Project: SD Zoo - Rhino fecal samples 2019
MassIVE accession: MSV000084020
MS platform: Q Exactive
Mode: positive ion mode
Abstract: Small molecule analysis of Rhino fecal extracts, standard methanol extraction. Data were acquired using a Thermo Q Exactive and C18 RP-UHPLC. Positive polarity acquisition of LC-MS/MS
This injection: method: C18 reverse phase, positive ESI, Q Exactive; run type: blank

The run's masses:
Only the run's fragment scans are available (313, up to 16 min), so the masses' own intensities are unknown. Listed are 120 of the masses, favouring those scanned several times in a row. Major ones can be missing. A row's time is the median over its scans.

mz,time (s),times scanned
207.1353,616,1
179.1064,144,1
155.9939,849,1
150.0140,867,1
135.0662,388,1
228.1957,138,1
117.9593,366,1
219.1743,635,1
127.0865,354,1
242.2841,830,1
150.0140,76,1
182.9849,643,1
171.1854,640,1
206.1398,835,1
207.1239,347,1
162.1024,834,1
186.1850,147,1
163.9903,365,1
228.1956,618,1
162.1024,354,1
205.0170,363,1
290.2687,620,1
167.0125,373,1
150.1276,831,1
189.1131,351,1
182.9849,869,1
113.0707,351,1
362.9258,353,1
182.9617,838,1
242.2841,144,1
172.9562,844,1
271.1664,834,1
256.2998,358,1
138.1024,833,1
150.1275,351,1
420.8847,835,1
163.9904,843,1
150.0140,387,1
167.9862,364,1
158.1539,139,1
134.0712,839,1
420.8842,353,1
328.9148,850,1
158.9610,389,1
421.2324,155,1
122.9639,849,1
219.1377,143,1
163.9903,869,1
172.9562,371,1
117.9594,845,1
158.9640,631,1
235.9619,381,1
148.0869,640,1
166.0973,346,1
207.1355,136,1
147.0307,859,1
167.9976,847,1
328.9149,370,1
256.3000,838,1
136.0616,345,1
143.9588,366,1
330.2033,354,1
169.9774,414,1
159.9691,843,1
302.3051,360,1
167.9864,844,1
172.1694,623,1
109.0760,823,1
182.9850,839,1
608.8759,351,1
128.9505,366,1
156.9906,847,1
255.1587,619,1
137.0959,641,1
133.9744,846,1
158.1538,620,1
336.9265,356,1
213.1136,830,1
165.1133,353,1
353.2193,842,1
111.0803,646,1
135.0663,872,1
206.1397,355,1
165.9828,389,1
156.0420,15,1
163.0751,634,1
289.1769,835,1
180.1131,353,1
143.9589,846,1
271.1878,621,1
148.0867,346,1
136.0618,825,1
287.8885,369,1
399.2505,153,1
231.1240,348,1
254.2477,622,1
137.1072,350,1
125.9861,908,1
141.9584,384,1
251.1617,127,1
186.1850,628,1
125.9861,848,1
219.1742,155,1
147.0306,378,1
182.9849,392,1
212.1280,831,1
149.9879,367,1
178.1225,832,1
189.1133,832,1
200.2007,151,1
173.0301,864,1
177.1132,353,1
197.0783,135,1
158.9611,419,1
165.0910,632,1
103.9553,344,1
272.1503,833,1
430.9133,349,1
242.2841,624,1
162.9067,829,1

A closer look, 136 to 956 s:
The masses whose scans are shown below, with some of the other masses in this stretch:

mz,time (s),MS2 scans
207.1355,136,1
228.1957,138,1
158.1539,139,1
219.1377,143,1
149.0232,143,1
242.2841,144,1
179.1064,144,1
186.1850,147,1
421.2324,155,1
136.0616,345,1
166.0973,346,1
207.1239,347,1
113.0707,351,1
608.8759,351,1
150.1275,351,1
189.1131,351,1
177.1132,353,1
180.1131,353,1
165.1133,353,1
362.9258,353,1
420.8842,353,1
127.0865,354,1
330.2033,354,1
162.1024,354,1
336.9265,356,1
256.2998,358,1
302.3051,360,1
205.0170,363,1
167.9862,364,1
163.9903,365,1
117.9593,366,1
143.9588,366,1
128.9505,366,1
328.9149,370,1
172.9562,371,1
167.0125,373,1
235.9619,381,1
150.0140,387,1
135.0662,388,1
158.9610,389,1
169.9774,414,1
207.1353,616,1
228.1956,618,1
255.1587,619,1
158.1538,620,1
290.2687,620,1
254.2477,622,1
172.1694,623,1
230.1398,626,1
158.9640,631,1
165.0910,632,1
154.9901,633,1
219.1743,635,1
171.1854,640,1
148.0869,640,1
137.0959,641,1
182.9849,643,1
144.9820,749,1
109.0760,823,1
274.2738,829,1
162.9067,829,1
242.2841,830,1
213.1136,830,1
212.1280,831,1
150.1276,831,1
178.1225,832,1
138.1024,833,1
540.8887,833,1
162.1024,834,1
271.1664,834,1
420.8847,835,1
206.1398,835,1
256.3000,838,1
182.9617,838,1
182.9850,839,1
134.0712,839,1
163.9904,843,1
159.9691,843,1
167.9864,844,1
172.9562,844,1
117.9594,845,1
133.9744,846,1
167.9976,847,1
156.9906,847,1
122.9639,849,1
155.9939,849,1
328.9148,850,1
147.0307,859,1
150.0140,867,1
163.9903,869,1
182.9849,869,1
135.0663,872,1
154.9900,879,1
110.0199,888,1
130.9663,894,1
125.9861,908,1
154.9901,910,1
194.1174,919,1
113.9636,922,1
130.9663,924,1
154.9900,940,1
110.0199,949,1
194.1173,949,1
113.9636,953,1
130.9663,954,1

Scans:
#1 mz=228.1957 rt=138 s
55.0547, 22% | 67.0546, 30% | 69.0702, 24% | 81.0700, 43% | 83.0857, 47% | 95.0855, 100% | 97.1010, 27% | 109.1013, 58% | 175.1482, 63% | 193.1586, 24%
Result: The ion is C13H26NO2+. Estimated probability 1.00.
Assigned peaks: 193.1586: C13H21O+; 175.1482: C13H19+; 109.1013: C8H13+; 97.1010: C7H13+; 95.0855: C7H11+; 83.0857: C6H11+; 81.0700: C6H9+; 69.0702: C5H9+; 67.0546: C5H7+; 55.0547: C4H7+

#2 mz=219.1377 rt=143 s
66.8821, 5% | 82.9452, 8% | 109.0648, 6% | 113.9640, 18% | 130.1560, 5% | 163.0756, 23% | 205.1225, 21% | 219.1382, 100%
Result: The ion is C14H19O2+. Estimated probability 0.97.
Assigned peaks: 219.1382: precursor; 205.1225: C13H17O2+; 163.0756: C10H11O2+; 109.0648: C7H9O+

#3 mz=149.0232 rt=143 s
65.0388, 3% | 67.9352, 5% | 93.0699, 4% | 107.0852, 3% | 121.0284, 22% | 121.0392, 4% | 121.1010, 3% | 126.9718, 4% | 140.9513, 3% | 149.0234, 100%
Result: The ion is C8H5O3+. Estimated probability 0.99.
Assigned peaks: 149.0234: precursor; 121.0284: C7H5O2+; 65.0388: C5H5+

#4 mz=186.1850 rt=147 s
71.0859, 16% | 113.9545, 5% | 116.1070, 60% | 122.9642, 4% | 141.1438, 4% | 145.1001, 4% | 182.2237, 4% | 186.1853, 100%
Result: Likely formula C11H23NO ([M+H]+, ion C11H24NO+). Estimated probability 0.92.
Assigned peaks: 186.1853: precursor; 116.1070: C6H14NO+; 71.0859: C5H11+
Structure candidates for C11H23NO [M+H]+, most likely first: 0.12 CCC(C)CNC(=O)C(C)C(C)C (in silico); 0.08 N-[(2S)-2-methylbutyl]hexanamide, CCCCCC(=O)NCC(C)CC; 0.08 3-methyl-N-(2-methylbutyl)pentanamide, CCC(C)CNC(=O)CC(C)CC; 0.07 N-pentylhexanamide, CCCCCNC(=O)CCCCC; 0.65 not listed

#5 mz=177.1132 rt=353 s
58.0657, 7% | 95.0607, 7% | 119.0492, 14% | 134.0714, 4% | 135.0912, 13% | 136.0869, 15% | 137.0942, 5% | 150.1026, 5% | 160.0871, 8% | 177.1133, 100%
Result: The ion is C9H13N4+. Estimated probability 0.93.
Assigned peaks: 177.1133: precursor; 160.0871: C9H10N3+; 150.1026: C8H12N3+; 137.0942: C7H11N3+•; 136.0869: C7H10N3+; 135.0912: C8H11N2+; 134.0714: C7H8N3+; 95.0607: C5H7N2+; 58.0657: C3H8N+

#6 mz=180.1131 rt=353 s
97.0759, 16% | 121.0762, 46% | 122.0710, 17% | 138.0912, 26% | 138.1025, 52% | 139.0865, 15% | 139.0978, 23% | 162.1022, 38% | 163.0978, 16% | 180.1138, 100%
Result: Likely formula C9H13N3O ([M+H]+, ion C9H14N3O+). Estimated probability 0.71.
Assigned peaks: 180.1138: precursor; 162.1022: C9H12N3+; 139.0865: C7H11N2O+; 138.1025: C7H12N3+; 138.0912: C8H12NO+; 122.0710: C6H8N3+; 121.0762: C7H9N2+; 97.0759: C5H9N2+

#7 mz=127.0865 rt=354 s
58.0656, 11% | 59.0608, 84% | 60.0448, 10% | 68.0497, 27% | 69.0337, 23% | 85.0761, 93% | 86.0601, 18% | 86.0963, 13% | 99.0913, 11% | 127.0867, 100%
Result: The ion is C6H11N2O+. Estimated probability 1.00.
Assigned peaks: 127.0867: precursor; 99.0913: C5H11N2+; 86.0601: C4H8NO+; 85.0761: C4H9N2+; 69.0337: C4H5O+; 68.0497: C4H6N+; 60.0448: C2H6NO+; 59.0608: C2H7N2+; 58.0656: C3H8N+

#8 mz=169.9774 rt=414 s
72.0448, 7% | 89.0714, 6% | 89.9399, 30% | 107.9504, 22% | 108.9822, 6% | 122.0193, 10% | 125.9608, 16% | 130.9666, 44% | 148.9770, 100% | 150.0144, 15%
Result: Likely inorganic or metal-containing ion. Estimated probability 0.80.

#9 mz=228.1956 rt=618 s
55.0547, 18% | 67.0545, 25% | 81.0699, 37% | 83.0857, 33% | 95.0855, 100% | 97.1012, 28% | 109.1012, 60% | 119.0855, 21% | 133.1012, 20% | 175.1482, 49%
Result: The ion is C13H26NO2+. Estimated probability 1.00. Class: Fatty Acyls.
Assigned peaks: 175.1482: C13H19+; 133.1012: C10H13+; 119.0855: C9H11+; 109.1012: C8H13+; 97.1012: C7H13+; 95.0855: C7H11+; 83.0857: C6H11+; 81.0699: C6H9+; 67.0545: C5H7+; 55.0547: C4H7+

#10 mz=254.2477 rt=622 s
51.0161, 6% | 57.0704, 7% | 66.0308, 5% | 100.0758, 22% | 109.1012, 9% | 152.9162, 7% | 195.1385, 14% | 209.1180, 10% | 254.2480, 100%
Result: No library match. Formula: undetermined.

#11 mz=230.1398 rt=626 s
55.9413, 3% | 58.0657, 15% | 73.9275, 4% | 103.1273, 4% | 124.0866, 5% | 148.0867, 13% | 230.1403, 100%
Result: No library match. Formula: undetermined.

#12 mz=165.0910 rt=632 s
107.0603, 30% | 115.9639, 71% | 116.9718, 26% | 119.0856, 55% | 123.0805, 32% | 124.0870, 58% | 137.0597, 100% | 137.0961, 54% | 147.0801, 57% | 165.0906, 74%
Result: Likely formula C10H12O2 ([M+H]+, ion C10H13O2+). Estimated probability 0.77.
Assigned peaks: 165.0906: precursor; 147.0801: C10H11O+; 137.0961: C9H13O+; 137.0597: C8H9O2+; 123.0805: C8H11O+; 119.0856: C9H11+
Structure candidates for C10H12O2 [M+H]+, most likely first: 0.15 Thymoquinone, CC1=CC(=O)C(C(C)C)=CC1=O; 0.09 3-methyl-6-propan-2-ylcyclohexa-3,5-diene-1,2-dione, CC1=CC=C(C(C)C)C(=O)C1=O; 0.07 2-methyl-6-propan-2-ylcyclohexa-2,5-diene-1,4-dione, CC1=CC(=O)C=C(C(C)C)C1=O; 0.05 2-ethylidene-4-propan-2-ylcyclopent-4-ene-1,3-dione, CC=C1C(=O)C=C(C(C)C)C1=O; 0.04 2,6-dimethyl-2,3-dihydro-1-benzofuran-4-ol, Cc1cc(O)c2c(c1)OC(C)C2; 0.60 not listed

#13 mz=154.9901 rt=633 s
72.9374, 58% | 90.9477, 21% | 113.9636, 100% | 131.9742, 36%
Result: Likely inorganic or metal-containing ion. Estimated probability 0.80.

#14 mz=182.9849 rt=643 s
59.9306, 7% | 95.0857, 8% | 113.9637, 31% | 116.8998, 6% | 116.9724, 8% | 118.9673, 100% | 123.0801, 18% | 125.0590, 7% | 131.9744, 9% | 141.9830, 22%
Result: Likely inorganic or metal-containing ion. Estimated probability 0.80.

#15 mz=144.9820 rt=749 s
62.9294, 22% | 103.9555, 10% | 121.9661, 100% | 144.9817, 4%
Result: Likely inorganic or metal-containing ion. Estimated probability 0.80.

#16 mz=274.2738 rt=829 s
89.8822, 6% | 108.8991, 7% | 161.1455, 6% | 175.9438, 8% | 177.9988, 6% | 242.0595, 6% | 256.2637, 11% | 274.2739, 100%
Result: The ion is C16H36NO2+.

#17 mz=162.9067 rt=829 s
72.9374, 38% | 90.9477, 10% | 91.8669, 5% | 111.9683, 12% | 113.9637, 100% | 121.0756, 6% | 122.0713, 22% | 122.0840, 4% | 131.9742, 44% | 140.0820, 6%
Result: Likely inorganic or metal-containing ion. Estimated probability 0.80.

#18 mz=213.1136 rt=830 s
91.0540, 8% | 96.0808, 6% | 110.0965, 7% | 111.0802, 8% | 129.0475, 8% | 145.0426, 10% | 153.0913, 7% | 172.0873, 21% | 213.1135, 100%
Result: Ion formula probably C12H13N4+. This ion alone may not settle the call.

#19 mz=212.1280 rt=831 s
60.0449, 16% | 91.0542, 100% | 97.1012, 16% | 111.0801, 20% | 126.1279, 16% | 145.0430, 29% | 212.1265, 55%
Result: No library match. Candidate ion formulas, none certain: C11H18NO3+ 0.88. The first would be C11H17NO3 as [M+H]+. If C11H18NO3+: fragment formulas: 126.1279 C8H16N+, 111.0801 C7H11O+, 97.1012 C7H13+, 91.0542 C7H7+, 60.0449 C2H6NO+. Losses from the precursor: C3H2O3 to 126.1279.

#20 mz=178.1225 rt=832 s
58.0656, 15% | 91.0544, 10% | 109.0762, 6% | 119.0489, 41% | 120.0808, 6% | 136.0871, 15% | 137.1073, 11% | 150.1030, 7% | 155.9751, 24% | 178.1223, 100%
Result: Likely formula C11H16NO ([M]+, ion C11H16NO+). Estimated probability 0.75.
Assigned peaks: 178.1223: precursor; 150.1030: C10H14O+•; 120.0808: C8H10N+; 119.0489: C8H7O+; 91.0544: C7H7+; 58.0656: C3H8N+
Structure candidates for C11H16NO [M]+, most likely first: 0.13 trimethyl(phenacyl)azanium, C[N+](C)(C)CC(=O)c1ccccc1; 0.06 (2-formylphenyl)methyl-trimethylazanium, C[N+](C)(C)Cc1ccccc1C=O; 0.04 (3-formylphenyl)methyl-trimethylazanium, C[N+](C)(C)Cc1cccc(C=O)c1; 0.77 not listed

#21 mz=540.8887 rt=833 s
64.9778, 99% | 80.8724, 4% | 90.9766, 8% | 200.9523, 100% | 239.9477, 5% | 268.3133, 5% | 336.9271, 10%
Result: Likely inorganic or metal-containing ion. Estimated probability 0.80.

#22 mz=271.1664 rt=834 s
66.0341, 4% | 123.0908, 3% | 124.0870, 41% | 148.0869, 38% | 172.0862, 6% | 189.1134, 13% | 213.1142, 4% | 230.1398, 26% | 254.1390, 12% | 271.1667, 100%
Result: Ion formula probably C14H19N6+. Estimated probability 0.58.
Assigned peaks: 271.1667: precursor; 230.1398: C12H16N5+; 213.1142: C12H13N4+; 189.1134: C10H13N4+; 172.0862: C10H10N3+; 148.0869: C8H10N3+; 124.0870: C6H10N3+; 123.0908: C7H11N2+; 66.0341: C4H4N+

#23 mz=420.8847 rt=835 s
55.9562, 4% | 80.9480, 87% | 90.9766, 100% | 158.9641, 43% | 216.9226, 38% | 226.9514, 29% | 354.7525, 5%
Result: Likely inorganic or metal-containing ion. Estimated probability 0.80.

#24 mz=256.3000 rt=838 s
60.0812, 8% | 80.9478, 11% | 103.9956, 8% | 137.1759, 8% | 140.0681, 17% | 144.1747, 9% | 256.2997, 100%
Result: Ion formula probably C17H38N+.

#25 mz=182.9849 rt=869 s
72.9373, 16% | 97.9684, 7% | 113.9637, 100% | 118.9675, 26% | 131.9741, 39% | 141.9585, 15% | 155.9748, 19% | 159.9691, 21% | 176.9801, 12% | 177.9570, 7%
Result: Likely inorganic or metal-containing ion. Estimated probability 0.80.

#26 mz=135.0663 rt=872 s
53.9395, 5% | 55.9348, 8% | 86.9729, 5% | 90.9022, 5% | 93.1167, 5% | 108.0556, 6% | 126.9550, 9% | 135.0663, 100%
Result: The ion is C6H7N4+. This scan alone may not settle the call.

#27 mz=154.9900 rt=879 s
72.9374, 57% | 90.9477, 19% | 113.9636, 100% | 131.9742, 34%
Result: Likely inorganic or metal-containing ion. Estimated probability 0.80.

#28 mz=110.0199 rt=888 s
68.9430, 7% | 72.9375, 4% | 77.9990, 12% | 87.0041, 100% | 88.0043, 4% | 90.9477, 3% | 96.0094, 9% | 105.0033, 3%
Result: Likely inorganic or metal-containing ion. Estimated probability 0.92.

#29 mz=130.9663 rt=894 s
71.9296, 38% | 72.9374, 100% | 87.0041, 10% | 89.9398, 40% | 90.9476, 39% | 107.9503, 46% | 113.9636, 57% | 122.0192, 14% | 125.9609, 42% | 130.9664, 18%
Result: Likely inorganic or metal-containing ion. Estimated probability 0.80.

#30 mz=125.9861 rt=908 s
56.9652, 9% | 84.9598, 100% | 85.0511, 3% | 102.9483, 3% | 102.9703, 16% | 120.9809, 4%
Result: Likely calcium adduct ion: CaC3H4NO2+. Estimated probability 0.65.

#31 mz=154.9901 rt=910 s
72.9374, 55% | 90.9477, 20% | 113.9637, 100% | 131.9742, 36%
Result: Likely inorganic or metal-containing ion. Estimated probability 0.80.

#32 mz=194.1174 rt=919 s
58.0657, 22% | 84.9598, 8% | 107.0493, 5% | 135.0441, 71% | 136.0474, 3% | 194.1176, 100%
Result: [M]+ of C11H16NO2; best candidate, uncertain: (4-carboxyphenyl)methyl-trimethylazanium, C[N+](C)(C)Cc1ccc(C(=O)O)cc1. Estimated probability 0.57.
Assigned peaks: 194.1176: precursor; 135.0441: C8H7O2+; 107.0493: C7H7O+; 58.0657: C3H8N+
Structure candidates for C11H16NO2 [M]+, most likely first: 0.57 (4-carboxyphenyl)methyl-trimethylazanium, C[N+](C)(C)Cc1ccc(C(=O)O)cc1; 0.06 (3-carboxyphenyl)methyl-trimethylazanium, C[N+](C)(C)Cc1cccc(C(=O)O)c1; 0.37 not listed

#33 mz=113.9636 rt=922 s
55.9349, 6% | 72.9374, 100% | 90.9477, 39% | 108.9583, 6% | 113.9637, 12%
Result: Likely inorganic or metal-containing ion. Estimated probability 0.80.

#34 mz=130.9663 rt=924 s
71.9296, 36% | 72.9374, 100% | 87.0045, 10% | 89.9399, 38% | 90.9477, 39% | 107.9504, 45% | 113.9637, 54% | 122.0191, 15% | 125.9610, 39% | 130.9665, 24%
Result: Likely inorganic or metal-containing ion. Estimated probability 0.80.

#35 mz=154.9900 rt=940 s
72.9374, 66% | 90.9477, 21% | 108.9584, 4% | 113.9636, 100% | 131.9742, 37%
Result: Likely inorganic or metal-containing ion. Estimated probability 0.80.

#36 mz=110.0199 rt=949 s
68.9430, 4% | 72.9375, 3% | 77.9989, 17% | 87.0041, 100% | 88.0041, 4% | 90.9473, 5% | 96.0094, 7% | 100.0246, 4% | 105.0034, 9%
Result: Likely inorganic or metal-containing ion. Estimated probability 0.92.

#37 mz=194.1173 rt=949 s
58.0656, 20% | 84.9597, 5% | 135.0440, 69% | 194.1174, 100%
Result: [M]+ of C11H16NO2; best candidate, uncertain: (4-carboxyphenyl)methyl-trimethylazanium, C[N+](C)(C)Cc1ccc(C(=O)O)cc1. Estimated probability 0.58.
Assigned peaks: 194.1174: precursor; 135.0440: C8H7O2+; 58.0656: C3H8N+
Structure candidates for C11H16NO2 [M]+, most likely first: 0.58 (4-carboxyphenyl)methyl-trimethylazanium, C[N+](C)(C)Cc1ccc(C(=O)O)cc1; 0.06 (3-carboxyphenyl)methyl-trimethylazanium, C[N+](C)(C)Cc1cccc(C(=O)O)c1; 0.36 not listed

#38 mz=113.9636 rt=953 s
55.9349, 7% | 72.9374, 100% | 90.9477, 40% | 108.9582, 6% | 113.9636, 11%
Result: Likely inorganic or metal-containing ion. Estimated probability 0.80.

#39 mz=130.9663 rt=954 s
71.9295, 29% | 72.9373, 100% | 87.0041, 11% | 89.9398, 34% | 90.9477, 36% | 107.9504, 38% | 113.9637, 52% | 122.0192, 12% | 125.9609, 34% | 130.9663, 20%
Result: Likely inorganic or metal-containing ion. Estimated probability 0.80.

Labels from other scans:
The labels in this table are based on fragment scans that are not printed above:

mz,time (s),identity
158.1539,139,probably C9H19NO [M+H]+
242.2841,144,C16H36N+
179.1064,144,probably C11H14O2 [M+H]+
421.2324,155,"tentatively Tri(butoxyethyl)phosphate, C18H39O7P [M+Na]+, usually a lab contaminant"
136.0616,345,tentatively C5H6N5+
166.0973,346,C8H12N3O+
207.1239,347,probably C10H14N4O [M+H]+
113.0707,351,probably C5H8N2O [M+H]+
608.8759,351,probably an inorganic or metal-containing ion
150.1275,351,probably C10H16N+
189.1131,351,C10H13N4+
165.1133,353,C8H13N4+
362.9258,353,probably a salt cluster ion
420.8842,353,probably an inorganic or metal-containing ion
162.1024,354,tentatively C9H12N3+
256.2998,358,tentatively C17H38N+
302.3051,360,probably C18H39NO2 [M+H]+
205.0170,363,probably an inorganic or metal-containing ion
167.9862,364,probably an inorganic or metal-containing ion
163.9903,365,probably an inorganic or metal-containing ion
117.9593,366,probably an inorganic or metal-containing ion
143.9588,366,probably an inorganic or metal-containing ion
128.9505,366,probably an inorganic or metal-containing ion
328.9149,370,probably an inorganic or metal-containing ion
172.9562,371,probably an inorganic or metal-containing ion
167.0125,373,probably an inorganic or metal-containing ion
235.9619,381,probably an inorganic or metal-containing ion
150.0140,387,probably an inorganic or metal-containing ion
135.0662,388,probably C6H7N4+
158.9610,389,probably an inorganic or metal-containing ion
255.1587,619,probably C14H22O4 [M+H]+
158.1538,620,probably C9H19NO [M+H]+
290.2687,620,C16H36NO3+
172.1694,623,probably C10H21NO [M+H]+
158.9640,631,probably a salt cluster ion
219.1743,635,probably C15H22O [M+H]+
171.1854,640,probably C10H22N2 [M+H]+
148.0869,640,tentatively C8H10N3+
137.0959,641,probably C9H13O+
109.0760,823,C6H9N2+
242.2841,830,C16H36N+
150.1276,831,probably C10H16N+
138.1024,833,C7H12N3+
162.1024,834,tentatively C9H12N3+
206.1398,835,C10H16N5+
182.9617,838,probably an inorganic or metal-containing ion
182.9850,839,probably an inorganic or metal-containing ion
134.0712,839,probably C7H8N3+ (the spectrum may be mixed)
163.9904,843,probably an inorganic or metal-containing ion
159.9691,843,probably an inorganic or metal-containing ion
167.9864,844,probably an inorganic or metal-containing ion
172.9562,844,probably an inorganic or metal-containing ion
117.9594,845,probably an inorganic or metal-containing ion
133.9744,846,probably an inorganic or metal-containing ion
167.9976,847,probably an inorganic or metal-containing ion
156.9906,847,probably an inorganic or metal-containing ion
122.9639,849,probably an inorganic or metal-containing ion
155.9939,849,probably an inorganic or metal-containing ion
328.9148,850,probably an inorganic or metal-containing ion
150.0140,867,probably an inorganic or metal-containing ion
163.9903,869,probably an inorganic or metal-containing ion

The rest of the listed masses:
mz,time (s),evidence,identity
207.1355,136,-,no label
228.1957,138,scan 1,C13H26NO2+
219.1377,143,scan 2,C14H19O2+
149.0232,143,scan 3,C8H5O3+
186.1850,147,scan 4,probably C11H23NO [M+H]+
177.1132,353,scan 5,C9H13N4+
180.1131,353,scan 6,probably C9H13N3O [M+H]+
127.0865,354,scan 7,C6H11N2O+
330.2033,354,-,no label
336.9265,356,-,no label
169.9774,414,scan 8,probably an inorganic or metal-containing ion
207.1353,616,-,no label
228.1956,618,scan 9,C13H26NO2+
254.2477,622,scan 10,no label
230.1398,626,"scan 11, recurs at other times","no label (perhaps background, or a peak's tail)"
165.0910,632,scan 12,probably C10H12O2 [M+H]+
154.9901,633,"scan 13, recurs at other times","probably an inorganic or metal-containing ion (perhaps background, or a peak's tail)"
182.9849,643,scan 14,probably an inorganic or metal-containing ion
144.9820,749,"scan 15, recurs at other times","probably an inorganic or metal-containing ion (perhaps background, or a peak's tail)"
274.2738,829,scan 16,probably C16H36NO2+
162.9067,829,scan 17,probably an inorganic or metal-containing ion
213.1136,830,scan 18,tentatively C12H13N4+
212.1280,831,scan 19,no label
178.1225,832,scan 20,probably C11H16NO [M]+
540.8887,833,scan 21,probably an inorganic or metal-containing ion
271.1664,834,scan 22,tentatively C14H19N6+
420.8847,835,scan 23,probably an inorganic or metal-containing ion
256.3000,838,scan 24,tentatively C17H38N+
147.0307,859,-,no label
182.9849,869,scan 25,probably an inorganic or metal-containing ion
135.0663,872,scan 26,probably C6H7N4+
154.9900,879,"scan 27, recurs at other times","probably an inorganic or metal-containing ion (perhaps background, or a peak's tail)"
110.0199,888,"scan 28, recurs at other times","probably an inorganic or metal-containing ion (perhaps background, or a peak's tail)"
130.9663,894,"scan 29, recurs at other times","probably an inorganic or metal-containing ion (perhaps background, or a peak's tail)"
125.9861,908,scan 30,probably a calcium adduct ion
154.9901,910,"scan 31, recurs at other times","probably an inorganic or metal-containing ion (perhaps background, or a peak's tail)"
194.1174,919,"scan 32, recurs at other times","tentatively (4-carboxyphenyl)methyl-trimethylazanium, C11H16NO2 [M]+, usually a lab contaminant (perhaps background, or a peak's tail)"
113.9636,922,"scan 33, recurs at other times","probably an inorganic or metal-containing ion (perhaps background, or a peak's tail)"
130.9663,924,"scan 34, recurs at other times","probably an inorganic or metal-containing ion (perhaps background, or a peak's tail)"
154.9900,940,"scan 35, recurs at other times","probably an inorganic or metal-containing ion (perhaps background, or a peak's tail)"
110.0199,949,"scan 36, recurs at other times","probably an inorganic or metal-containing ion (perhaps background, or a peak's tail)"
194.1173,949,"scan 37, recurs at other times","tentatively (4-carboxyphenyl)methyl-trimethylazanium, C11H16NO2 [M]+, usually a lab contaminant (perhaps background, or a peak's tail)"
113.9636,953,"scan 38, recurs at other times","probably an inorganic or metal-containing ion (perhaps background, or a peak's tail)"
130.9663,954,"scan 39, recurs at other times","probably an inorganic or metal-containing ion (perhaps background, or a peak's tail)"